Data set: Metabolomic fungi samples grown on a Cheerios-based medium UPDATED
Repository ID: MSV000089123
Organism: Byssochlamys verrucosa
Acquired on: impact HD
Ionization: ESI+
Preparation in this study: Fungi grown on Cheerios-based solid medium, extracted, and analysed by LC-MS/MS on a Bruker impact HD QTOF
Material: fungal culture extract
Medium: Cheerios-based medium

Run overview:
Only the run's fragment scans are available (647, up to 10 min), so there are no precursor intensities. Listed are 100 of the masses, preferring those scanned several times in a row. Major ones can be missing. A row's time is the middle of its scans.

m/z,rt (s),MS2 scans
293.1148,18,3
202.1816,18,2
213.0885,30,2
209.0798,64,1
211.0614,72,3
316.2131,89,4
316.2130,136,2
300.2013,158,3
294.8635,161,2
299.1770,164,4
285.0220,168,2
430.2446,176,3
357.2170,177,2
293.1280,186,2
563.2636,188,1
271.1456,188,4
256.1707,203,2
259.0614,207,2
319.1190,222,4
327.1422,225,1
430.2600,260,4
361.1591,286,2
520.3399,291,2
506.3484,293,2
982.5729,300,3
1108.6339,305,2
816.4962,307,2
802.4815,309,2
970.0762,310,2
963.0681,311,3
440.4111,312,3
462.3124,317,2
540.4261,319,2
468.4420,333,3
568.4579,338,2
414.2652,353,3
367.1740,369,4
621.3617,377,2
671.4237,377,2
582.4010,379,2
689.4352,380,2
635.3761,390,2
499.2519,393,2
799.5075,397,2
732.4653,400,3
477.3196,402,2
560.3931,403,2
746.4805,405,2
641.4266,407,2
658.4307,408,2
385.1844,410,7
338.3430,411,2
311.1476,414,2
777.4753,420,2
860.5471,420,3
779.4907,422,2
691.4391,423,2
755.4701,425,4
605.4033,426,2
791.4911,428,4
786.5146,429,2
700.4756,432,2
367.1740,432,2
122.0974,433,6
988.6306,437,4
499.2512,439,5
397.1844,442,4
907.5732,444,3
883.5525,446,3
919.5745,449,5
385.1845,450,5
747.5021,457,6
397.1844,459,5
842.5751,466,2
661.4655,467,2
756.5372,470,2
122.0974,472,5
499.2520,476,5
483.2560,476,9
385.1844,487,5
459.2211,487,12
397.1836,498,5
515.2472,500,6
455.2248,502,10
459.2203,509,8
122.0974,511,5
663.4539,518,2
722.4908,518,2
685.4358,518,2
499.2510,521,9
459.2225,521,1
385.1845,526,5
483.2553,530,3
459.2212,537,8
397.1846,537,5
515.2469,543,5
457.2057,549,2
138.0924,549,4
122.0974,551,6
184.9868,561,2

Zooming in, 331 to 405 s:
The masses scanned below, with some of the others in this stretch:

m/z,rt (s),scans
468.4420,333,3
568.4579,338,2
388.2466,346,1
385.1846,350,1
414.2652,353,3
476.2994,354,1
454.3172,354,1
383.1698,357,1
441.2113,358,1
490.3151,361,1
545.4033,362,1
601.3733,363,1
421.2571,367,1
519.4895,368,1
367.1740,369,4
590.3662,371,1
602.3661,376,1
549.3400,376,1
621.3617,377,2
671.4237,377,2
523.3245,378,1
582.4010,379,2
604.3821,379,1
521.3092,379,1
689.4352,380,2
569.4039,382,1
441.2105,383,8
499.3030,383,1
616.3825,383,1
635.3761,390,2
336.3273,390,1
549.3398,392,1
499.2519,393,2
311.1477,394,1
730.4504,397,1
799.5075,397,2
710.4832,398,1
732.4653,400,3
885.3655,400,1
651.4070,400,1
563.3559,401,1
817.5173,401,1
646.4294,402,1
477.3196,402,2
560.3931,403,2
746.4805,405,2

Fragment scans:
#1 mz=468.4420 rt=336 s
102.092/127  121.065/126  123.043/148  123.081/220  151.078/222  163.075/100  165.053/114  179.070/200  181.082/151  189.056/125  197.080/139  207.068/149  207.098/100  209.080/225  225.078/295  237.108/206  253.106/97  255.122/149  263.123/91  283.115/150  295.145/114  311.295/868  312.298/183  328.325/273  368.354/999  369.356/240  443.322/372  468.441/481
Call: Tentative composition C29H58NO3+.

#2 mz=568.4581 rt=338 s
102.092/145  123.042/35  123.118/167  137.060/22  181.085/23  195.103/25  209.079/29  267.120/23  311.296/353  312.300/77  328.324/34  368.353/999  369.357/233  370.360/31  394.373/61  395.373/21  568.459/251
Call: Likely formula C33H61NO6 ([M+H]+, ion C33H62NO6+).
Candidates for C33H61NO6 [M+H]+, with the chance of each:
  21% CCCCCCCCCCCCCCCCCC(=O)OCCN1C(C)(C)CC(OC(=O)CCC(=O)O)CC1(C)C (in silico)
  79% something else
Annotated peaks:
  568.459 precursor
  394.373 C25H48NO2+
  368.353 C23H46NO2+
  311.296 C20H39O2+
  123.118 C9H15+
  102.092 C5H12NO+

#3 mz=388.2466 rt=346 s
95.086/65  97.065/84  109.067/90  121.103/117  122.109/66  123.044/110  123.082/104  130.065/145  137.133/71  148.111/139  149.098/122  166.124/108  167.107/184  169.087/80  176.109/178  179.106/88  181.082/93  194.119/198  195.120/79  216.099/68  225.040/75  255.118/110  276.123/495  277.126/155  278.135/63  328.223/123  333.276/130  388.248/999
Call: Ion formula C21H35NNaO4+; adduct and structure open. This ion alone may not settle the call.
Annotated peaks:
  388.248 precursor
  276.123 C13H19NNaO4+
  194.119 C11H16NO2+
  179.106 C9H16NaO2+
  176.109 C11H14NO+
  169.087 C9H13O3+
  166.124 C10H16NO+
  149.098 C10H13O+
  148.111 C8H15NNa+
  137.133 C10H17+
  130.065 C7H9NNa+
  123.082 C8H11O+
  121.103 C9H13+
  97.065 C6H9O+
  95.086 C7H11+

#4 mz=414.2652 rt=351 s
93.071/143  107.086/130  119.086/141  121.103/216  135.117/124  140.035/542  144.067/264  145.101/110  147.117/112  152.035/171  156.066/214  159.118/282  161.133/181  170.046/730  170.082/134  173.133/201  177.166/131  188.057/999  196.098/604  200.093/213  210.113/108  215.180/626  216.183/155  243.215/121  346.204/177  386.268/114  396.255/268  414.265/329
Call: Likely formula C25H35NO4 ([M+H]+, ion C25H36NO4+).
Candidates for C25H35NO4 [M+H]+, with the chance of each:
  48% Phomasetin, CC=CC=CC1C(C)=CC2CC(C)CCC2C1(C)C(O)=C1C(=O)C(CO)N(C)C1=O
  16% Coniosetin, CC=CC=CC1C(C)=CC2CC(C)CCC2C1(C)C(O)=C1C(=O)C(C(C)O)N=C1O
  36% something else
Annotated peaks:
  414.265 precursor
  396.255 C25H34NO3+ loss of H2O
  346.204 C20H28NO4+ loss of C5H8
  215.180 C16H23+
  210.113 C11H16NO3+
  200.093 C9H14NO4+
  196.098 C10H14NO3+
  177.166 C13H21+
  173.133 C13H17+
  170.082 C8H12NO3+
  170.046 C7H8NO4+
  161.133 C12H17+
  159.118 C12H15+
  156.066 C7H10NO3+
  152.035 C7H6NO3+
  147.117 C11H15+
  145.101 C11H13+
  144.067 C6H10NO3+
  140.035 C6H6NO3+
  135.117 C10H15+
  121.103 C9H13+
  119.086 C9H11+
  107.086 C8H11+
  93.071 C7H9+

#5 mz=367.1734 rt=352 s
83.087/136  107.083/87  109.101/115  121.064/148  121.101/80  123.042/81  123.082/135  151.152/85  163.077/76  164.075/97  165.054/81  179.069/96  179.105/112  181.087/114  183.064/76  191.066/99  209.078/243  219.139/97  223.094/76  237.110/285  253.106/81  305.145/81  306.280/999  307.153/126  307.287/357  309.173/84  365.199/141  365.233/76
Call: Tentative composition C17H28NaO7+. The call may need more than this one scan. Much of the strong signal is not assigned to this ion.

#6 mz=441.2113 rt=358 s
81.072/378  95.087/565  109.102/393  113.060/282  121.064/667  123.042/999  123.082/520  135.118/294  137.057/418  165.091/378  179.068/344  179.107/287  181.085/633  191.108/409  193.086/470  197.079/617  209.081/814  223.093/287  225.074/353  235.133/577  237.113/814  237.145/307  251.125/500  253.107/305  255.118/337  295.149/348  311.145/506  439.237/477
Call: Likely formula C20H34O9 ([M+Na]+, ion C20H34NaO9+). A better scan would help confirm this.
Annotated peaks:
  253.107 C11H18NaO5+
  251.125 C12H20NaO4+
  225.074 C9H14NaO5+
  197.079 C8H14NaO4+
  191.108 C12H15O2+
  181.085 C8H14NaO3+
  179.068 C8H12NaO3+
  165.091 C8H14NaO2+
  135.118 C10H15+
  123.082 C8H11O+
  121.064 C6H10NaO+
  113.060 C6H9O2+
  109.102 C8H13+
  95.087 C7H11+

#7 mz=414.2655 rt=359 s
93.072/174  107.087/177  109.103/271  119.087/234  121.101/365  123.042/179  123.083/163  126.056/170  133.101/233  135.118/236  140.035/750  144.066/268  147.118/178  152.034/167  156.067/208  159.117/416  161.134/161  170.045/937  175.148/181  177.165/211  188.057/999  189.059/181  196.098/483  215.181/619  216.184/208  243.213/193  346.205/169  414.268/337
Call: Likely formula C25H35NO4 ([M+H]+, ion C25H36NO4+).
Candidates for C25H35NO4 [M+H]+, with the chance of each:
  48% Phomasetin, CC=CC=CC1C(C)=CC2CC(C)CCC2C1(C)C(O)=C1C(=O)C(CO)N(C)C1=O
  16% Coniosetin, CC=CC=CC1C(C)=CC2CC(C)CCC2C1(C)C(O)=C1C(=O)C(C(C)O)N=C1O
  36% something else
Annotated peaks:
  414.268 precursor
  346.205 C20H28NO4+ loss of C5H8
  243.213 C18H27+
  215.181 C16H23+
  196.098 C10H14NO3+
  177.165 C13H21+
  175.148 C13H19+
  170.045 C7H8NO4+
  161.134 C12H17+
  159.117 C12H15+
  156.067 C7H10NO3+
  147.118 C11H15+
  144.066 C6H10NO3+
  140.035 C6H6NO3+
  135.118 C10H15+
  133.101 C10H13+
  126.056 C6H8NO2+
  121.101 C9H13+
  119.087 C9H11+
  109.103 C8H13+
  107.087 C8H11+
  93.072 C7H9+

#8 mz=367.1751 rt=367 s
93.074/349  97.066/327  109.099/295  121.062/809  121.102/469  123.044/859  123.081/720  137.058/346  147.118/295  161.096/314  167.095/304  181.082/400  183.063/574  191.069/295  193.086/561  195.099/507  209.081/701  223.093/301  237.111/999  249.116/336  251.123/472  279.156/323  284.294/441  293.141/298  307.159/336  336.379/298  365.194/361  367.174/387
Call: Tentative composition C19H27O7+. A better scan would help confirm this.

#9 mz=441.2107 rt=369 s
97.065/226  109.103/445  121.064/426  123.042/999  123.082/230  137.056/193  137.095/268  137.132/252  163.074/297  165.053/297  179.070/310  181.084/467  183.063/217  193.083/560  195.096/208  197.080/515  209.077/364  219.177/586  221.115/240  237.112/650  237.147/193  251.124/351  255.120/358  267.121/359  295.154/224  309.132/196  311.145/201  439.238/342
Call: Likely formula C20H34O9 ([M+Na]+, ion C20H34NaO9+). A better scan would help confirm this.
Annotated peaks:
  309.132 C14H22NaO6+
  295.154 C14H24NaO5+
  267.121 C12H20NaO5+
  237.147 C12H22NaO3+
  221.115 C11H18NaO3+
  219.177 C15H23O+
  197.080 C8H14NaO4+
  193.083 C9H14NaO3+
  183.063 C7H12NaO4+
  181.084 C8H14NaO3+
  165.053 C7H10NaO3+
  163.074 C8H12NaO2+
  137.095 C7H14NaO+
  123.082 C8H11O+
  121.064 C6H10NaO+
  97.065 C6H9O+

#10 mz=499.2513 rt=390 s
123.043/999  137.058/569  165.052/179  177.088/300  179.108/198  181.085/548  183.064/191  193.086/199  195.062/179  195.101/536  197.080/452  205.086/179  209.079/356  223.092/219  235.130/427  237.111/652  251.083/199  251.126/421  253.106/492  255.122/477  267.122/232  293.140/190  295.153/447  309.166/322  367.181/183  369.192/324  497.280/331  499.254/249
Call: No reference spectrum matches. No formula scored well.

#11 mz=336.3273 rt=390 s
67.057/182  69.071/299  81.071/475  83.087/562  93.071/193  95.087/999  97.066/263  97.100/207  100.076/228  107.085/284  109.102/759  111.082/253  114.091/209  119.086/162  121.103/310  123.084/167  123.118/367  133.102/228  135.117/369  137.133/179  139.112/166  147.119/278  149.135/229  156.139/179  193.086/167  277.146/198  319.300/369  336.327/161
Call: Ion formula C22H42NO+; adduct and structure open.
Annotated peaks:
  336.327 precursor
  319.300 C22H39O+ loss of NH3
  156.139 C9H18NO+
  147.119 C11H15+
  139.112 C9H15O+
  137.133 C10H17+
  135.117 C10H15+
  133.102 C10H13+
  123.118 C9H15+
  121.103 C9H13+
  119.086 C9H11+
  114.091 C6H12NO+
  111.082 C7H11O+
  109.102 C8H13+
  107.085 C8H11+
  100.076 C5H10NO+
  97.066 C6H9O+
  95.087 C7H11+
  93.071 C7H9+
  83.087 C6H11+
  81.071 C6H9+
  69.071 C5H9+

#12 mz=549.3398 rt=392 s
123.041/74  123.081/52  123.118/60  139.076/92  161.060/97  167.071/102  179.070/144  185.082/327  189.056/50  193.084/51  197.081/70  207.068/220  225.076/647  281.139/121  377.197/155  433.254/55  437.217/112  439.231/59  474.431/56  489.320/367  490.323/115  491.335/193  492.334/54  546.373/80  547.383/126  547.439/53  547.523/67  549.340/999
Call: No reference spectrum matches. No formula scored well. Precursor loses C2H4O2 to 489.320. Low-mass fragments fit 123.118 C9H15+.

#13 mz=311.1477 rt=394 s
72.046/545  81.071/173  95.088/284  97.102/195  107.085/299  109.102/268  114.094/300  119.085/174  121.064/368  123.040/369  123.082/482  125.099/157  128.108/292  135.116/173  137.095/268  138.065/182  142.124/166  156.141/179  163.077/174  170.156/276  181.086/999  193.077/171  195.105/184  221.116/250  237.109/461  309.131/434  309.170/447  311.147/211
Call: Tentative composition C14H24NaO6+. A better scan would help confirm this.
Annotated peaks:
  311.147 precursor
  221.116 C11H18NaO3+ loss of C3H6O3
  195.105 C11H15O3+
  181.086 C8H14NaO3+
  163.077 C10H11O2+
  137.095 C7H14NaO+
  123.082 C8H11O+
  121.064 C6H10NaO+
  109.102 C8H13+
  97.102 C7H13+
  95.088 C7H11+
  81.071 C6H9+

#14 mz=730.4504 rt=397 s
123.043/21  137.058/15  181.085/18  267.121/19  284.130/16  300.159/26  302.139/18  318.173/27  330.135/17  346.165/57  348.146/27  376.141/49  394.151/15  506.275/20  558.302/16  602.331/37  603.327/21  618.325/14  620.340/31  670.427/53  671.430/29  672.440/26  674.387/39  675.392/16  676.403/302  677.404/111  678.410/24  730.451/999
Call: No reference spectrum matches. No formula scored well. Precursor loses C4H8 to 674.387, C2H4O2 to 670.427.

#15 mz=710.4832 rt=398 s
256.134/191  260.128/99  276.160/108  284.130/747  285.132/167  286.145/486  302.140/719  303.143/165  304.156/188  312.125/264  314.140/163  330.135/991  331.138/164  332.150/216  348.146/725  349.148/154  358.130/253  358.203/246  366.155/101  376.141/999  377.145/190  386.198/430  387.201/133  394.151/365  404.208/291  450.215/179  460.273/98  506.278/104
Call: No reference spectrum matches. Formula candidates: C39H69NO8P+ 0.11.

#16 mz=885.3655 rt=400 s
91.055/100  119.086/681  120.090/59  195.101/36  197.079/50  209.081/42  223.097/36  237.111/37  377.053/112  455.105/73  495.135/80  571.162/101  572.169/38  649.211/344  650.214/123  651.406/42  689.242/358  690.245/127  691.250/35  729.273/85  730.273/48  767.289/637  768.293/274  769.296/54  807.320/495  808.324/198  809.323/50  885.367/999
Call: [M+H]+ of C53H58O8P2; best candidate, uncertain: CC(C)(c1ccccc1)c1ccc(OP2(=O)OCC3(CO2)COP(=O)(Oc2ccc(C(C)(C)c4ccccc4)cc2C(C)(C)c2ccccc2)OC3)c(C(C)(C)c2ccccc2)c1.
Candidates for C53H58O8P2 [M+H]+, with the chance of each:
  54% CC(C)(c1ccccc1)c1ccc(OP2(=O)OCC3(CO2)COP(=O)(Oc2ccc(C(C)(C)c4ccccc4)cc2C(C)(C)c2ccccc2)OC3)c(C(C)(C)c2ccccc2)c1
  46% something else
Annotated peaks:
  885.367 precursor
  689.242 C38H43O8P2+
  223.097 C12H15O4+
  119.086 C9H11+
  91.055 C7H7+

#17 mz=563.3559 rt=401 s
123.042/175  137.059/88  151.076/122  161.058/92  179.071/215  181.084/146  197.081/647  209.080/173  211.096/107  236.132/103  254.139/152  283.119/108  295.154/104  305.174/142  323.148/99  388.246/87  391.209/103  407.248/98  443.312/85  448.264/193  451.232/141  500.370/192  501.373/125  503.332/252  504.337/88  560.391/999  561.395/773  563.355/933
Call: Tentative composition C30H52NaO8+.
Annotated peaks:
  563.355 precursor
  451.232 C22H36NaO8+
  407.248 C23H35O6+
  391.209 C20H32NaO6+
  323.148 C15H24NaO6+
  305.174 C16H26NaO4+
  211.096 C9H16NaO4+
  181.084 C8H14NaO3+
  161.058 C8H10NaO2+
  151.076 C9H11O2+

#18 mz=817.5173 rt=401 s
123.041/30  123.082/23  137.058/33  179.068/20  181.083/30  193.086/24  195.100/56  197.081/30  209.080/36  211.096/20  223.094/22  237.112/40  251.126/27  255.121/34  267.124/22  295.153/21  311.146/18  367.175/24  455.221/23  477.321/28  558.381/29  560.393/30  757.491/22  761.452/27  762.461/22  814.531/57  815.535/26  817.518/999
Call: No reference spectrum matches. No formula scored well. Precursor loses C4H8 to 761.452. Low-mass fragments fit 123.082 C8H11O+.

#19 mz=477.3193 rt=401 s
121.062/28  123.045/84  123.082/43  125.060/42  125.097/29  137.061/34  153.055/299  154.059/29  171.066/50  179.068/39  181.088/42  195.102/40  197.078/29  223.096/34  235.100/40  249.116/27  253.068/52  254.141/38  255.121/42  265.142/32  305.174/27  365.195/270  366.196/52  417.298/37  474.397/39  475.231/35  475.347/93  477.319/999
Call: Likely formula C26H46O6 ([M+Na]+, ion C26H46NaO6+). A better scan would help confirm this.
Annotated peaks:
  477.319 precursor
  417.298 C24H42NaO4+ loss of C2H4O2
  365.195 C18H30NaO6+
  305.174 C16H26NaO4+
  265.142 C13H22NaO4+
  255.121 C11H20NaO5+
  249.116 C14H17O4+
  235.100 C13H15O4+
  223.096 C10H16NaO4+
  181.088 C10H13O3+
  179.068 C8H12NaO3+
  171.066 C8H11O4+
  153.055 C8H9O3+
  125.097 C8H13O+
  125.060 C7H9O2+
  123.082 C8H11O+

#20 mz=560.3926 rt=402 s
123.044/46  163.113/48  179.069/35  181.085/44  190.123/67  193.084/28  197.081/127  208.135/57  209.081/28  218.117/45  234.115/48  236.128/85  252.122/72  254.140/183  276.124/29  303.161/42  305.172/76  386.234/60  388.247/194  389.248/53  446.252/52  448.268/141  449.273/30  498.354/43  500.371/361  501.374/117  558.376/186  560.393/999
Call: Likely formula C31H55NO6 ([M+Na]+, ion C31H55NNaO6+).
Annotated peaks:
  560.393 precursor
  500.371 C29H51NNaO4+ loss of C2H4O2
  448.268 C23H39NNaO6+
  446.252 C23H37NNaO6+
  388.247 C21H35NNaO4+
  386.234 C21H33NNaO4+
  305.172 C16H26NaO4+
  252.122 C11H19NNaO4+
  234.115 C13H16NO3+
  208.135 C12H18NO2+
  193.084 C9H14NaO3+
  190.123 C12H16NO+
  181.085 C8H14NaO3+
  179.069 C8H12NaO3+
  163.113 C11H15O+

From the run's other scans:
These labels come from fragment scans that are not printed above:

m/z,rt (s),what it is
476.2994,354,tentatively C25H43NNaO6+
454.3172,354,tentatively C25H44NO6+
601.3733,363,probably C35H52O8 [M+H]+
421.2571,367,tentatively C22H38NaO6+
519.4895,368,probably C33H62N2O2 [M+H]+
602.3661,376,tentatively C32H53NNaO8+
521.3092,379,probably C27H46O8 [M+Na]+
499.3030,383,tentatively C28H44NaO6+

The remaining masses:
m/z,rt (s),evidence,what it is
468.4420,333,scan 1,tentatively C29H58NO3+
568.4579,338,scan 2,probably C33H61NO6 [M+H]+
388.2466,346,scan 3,probably C21H35NNaO4+
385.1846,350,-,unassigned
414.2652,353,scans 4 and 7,probably C25H35NO4 [M+H]+
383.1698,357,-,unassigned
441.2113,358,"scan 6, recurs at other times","probably C20H34O9 [M+Na]+ (perhaps background, or a peak's tail)"
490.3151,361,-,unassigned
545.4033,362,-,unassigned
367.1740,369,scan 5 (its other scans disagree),tentatively C17H28NaO7+ (the spectrum may be mixed)
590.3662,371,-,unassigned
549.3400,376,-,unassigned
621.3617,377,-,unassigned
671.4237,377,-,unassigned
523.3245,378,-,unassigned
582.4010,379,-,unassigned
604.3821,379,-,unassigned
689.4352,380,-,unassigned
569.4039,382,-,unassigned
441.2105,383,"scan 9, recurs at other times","probably C20H34O9 [M+Na]+ (perhaps background, or a peak's tail)"
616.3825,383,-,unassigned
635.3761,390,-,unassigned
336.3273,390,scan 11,C22H42NO+
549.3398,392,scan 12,unassigned
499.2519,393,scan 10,unassigned
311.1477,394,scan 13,tentatively C14H24NaO6+
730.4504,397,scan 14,unassigned
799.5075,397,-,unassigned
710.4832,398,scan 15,unassigned
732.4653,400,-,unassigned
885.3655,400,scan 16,"tentatively CC(C)(c1ccccc1)c1ccc(OP2(=O)OCC3(CO2)COP(=O)(Oc2ccc(C(C)(C)c4ccccc4)cc2C(C)(C)c2ccccc2)OC3)c(C(C)(C)c2ccccc2)c1, C53H58O8P2 [M+H]+, usually a lab contaminant"
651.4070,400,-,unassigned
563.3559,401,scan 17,tentatively C30H52NaO8+
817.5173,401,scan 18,unassigned
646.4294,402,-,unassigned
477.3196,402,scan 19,probably C26H46O6 [M+Na]+
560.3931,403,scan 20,probably C31H55NO6 [M+Na]+
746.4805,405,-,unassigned